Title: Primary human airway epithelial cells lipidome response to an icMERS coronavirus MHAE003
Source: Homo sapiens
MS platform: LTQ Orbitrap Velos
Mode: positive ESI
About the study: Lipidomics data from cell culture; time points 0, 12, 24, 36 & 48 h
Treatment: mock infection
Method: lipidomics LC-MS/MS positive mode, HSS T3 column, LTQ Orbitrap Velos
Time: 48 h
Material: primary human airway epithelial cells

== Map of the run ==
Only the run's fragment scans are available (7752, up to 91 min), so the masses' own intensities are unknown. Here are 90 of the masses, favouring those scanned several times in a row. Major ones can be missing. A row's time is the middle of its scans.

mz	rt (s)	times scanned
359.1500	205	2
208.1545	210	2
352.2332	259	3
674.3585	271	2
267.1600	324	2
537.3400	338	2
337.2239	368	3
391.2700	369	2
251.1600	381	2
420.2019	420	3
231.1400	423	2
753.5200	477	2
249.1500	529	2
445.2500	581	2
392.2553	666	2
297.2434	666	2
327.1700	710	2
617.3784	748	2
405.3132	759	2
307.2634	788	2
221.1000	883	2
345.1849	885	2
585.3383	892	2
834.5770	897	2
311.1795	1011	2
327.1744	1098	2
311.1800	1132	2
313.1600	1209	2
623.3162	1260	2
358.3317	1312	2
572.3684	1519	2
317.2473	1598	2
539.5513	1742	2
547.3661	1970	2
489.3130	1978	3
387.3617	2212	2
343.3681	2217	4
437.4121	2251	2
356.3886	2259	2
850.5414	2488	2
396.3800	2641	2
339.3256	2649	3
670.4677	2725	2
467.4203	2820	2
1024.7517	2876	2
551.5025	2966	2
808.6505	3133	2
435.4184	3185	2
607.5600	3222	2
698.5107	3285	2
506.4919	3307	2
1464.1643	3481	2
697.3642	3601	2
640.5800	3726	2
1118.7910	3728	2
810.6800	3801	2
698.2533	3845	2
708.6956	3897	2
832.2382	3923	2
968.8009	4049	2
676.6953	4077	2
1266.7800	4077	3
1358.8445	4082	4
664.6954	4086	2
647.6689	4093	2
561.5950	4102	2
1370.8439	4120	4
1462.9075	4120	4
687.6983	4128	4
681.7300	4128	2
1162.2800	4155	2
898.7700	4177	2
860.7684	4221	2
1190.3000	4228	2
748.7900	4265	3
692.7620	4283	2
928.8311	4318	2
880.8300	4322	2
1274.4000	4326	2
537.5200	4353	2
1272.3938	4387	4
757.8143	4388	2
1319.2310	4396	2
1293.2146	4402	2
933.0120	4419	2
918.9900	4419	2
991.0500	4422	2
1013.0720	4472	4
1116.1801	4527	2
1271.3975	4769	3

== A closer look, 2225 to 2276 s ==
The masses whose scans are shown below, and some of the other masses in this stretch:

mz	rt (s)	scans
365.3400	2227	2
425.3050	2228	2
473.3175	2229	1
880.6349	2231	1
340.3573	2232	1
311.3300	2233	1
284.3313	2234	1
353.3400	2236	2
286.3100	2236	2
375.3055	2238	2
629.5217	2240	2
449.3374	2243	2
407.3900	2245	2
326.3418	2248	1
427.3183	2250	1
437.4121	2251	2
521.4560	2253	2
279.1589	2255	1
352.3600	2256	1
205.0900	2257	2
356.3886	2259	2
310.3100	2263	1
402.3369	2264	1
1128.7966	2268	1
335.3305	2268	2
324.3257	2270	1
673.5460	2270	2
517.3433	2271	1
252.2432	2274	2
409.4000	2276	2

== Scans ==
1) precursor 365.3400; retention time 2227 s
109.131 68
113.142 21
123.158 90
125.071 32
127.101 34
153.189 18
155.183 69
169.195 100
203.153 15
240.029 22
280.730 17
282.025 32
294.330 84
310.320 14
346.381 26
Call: Ion formula C24H45O2+; adduct and structure open. A better scan would help confirm this. Some main peaks are unassigned, so the spectrum may be mixed.

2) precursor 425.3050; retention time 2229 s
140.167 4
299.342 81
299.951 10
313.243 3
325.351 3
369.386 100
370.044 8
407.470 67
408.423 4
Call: Ion formula C28H41O3+; adduct and structure open. A better scan would help confirm this. Some main peaks are unassigned, so the spectrum may be mixed.

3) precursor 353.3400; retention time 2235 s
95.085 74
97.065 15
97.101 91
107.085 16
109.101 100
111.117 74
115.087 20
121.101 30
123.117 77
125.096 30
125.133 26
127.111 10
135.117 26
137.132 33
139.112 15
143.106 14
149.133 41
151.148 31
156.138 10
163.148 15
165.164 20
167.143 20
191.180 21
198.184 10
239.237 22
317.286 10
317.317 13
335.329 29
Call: Fragment formulas: 149.133 C11H17+, 123.117 C9H15+, 111.117 C8H15+, 109.101 C8H13+, 97.101 C7H13+, 95.085 C7H11+. Ion C23H45O2+, likely [M+H]+ of C23H44O2; structure open. Confidence 0.88.

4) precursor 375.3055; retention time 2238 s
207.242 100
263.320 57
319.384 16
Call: Tentative composition C28H39+. A better scan would help confirm this. Some main peaks are unassigned, so the spectrum may be mixed.

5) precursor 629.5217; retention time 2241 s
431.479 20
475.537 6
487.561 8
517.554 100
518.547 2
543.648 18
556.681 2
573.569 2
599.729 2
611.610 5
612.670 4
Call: Reads as inorganic or metal-containing ion. A better scan would help confirm this. Confidence 0.78.

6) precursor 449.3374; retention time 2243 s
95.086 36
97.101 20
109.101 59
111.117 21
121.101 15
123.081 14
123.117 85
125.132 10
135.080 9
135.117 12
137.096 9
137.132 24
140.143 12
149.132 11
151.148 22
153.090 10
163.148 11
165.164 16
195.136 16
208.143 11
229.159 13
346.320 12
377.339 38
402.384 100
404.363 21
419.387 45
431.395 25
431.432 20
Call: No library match. No formula scored well. Small ions: 151.148 C11H19+, 137.132 C10H17+, 123.117 C9H15+, 109.101 C8H13+, 95.086 C7H11+.

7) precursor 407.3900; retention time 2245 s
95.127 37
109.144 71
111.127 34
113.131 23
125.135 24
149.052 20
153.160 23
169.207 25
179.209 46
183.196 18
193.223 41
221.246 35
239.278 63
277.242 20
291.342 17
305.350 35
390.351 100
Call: Ion formula C27H51O2+; adduct and structure open. A better scan would help confirm this. Some main peaks are unassigned, so the spectrum may be mixed.

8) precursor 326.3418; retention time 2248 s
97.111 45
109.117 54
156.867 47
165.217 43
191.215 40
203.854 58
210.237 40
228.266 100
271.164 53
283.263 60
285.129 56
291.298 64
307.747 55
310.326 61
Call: Tentative composition C21H44NO+. Some main peaks are unassigned, so the spectrum may be mixed.

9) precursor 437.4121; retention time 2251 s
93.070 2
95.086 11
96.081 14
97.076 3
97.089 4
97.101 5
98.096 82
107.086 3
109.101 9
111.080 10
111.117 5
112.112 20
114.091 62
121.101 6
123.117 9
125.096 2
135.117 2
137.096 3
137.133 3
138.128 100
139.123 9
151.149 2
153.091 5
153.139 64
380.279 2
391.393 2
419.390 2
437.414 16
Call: Assigned ions: 153.139 C9H17N2+, 138.128 C9H16N+, 98.096 C6H12N+. Tentative composition C27H53N2O2+. Confidence 0.56.

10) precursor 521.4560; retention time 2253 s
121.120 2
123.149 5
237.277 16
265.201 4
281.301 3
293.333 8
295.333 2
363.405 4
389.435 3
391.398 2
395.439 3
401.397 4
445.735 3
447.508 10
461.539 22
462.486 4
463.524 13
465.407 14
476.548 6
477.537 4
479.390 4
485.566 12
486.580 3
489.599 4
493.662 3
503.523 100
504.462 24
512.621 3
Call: Ion formula C33H61O4+; adduct and structure open. A better scan would help confirm this. Some main peaks are unassigned, so the spectrum may be mixed.

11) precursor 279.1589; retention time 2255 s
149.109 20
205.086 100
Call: Ion C16H23O4+, likely [M+H]+ of C16H22O4; structure open. Confidence 0.83.

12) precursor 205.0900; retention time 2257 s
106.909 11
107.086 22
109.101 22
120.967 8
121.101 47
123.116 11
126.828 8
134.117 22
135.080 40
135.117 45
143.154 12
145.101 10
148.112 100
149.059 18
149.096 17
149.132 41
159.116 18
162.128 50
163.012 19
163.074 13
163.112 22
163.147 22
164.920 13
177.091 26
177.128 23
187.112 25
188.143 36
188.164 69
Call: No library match. No formula scored well. Small ions: 159.116 C12H15+, 134.117 C6H16NO2+, 109.101 C8H13+.

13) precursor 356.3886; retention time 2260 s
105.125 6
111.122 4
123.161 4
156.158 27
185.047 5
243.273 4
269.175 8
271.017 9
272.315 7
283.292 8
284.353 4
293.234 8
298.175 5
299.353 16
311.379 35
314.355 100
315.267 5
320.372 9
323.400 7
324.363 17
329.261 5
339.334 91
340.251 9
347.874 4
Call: Tentative composition C23H50NO+. A better scan would help confirm this. Some main peaks are unassigned, so the spectrum may be mixed.

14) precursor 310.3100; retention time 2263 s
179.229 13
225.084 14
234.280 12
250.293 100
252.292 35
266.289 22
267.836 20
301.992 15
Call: Tentative composition C20H40NO+. A better scan would help confirm this. Some main peaks are unassigned, so the spectrum may be mixed.

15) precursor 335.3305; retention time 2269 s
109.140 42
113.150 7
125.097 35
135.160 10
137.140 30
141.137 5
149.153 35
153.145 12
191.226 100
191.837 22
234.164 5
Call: Ion formula C23H43O+; adduct and structure open. A better scan would help confirm this. Some main peaks are unassigned, so the spectrum may be mixed.

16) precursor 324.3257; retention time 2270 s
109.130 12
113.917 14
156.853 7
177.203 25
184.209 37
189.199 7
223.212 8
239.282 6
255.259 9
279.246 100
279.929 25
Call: Tentative composition C21H42NO+. A better scan would help confirm this. Some main peaks are unassigned, so the spectrum may be mixed.

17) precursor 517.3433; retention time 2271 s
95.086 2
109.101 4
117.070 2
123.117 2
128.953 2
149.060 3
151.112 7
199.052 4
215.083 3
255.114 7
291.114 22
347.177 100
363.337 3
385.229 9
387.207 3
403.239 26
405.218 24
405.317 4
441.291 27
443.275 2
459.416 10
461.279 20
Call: Assigned product ions: 405.218 C23H34O4P+, 403.239 C24H36O3P+, 347.177 C20H28O3P+. Tentative composition C31H50O4P+. Confidence 0.55.

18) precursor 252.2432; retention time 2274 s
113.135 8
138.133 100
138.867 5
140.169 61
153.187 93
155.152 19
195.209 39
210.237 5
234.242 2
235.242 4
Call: Ion formula C15H30N3+; adduct and structure open. A better scan would help confirm this. Some main peaks are unassigned, so the spectrum may be mixed.

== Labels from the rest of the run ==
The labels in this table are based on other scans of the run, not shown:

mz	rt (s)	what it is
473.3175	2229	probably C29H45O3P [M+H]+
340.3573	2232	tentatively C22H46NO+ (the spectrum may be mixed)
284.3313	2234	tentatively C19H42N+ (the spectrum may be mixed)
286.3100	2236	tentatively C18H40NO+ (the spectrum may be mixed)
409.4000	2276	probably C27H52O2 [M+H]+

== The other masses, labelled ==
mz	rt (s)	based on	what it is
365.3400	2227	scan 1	probably C24H45O2+ (the spectrum may be mixed)
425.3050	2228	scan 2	probably C28H41O3+ (the spectrum may be mixed)
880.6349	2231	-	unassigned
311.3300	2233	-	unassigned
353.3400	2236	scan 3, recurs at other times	probably C23H44O2 [M+H]+ (perhaps background, or a peak's tail)
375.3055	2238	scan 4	tentatively C28H39+ (the spectrum may be mixed)
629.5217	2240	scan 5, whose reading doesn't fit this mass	unassigned
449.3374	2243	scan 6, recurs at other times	unassigned (perhaps background, or a peak's tail)
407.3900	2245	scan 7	probably C27H51O2+ (the spectrum may be mixed)
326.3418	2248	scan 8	tentatively C21H44NO+ (the spectrum may be mixed)
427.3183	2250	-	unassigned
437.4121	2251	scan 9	tentatively C27H53N2O2+
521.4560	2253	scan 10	probably C33H61O4+ (the spectrum may be mixed)
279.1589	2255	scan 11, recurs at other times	probably C16H22O4 [M+H]+ (perhaps background, or a peak's tail)
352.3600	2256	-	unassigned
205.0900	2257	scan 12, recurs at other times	unassigned (perhaps background, or a peak's tail)
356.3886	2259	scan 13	tentatively C23H50NO+ (the spectrum may be mixed)
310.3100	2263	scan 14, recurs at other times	tentatively C20H40NO+ (the spectrum may be mixed) (perhaps background, or a peak's tail)
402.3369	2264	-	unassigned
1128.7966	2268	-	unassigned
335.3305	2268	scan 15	probably C23H43O+ (the spectrum may be mixed)
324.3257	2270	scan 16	tentatively C21H42NO+ (the spectrum may be mixed)
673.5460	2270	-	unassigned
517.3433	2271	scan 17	tentatively C31H50O4P+
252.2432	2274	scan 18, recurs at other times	probably C15H30N3+ (the spectrum may be mixed) (perhaps background, or a peak's tail)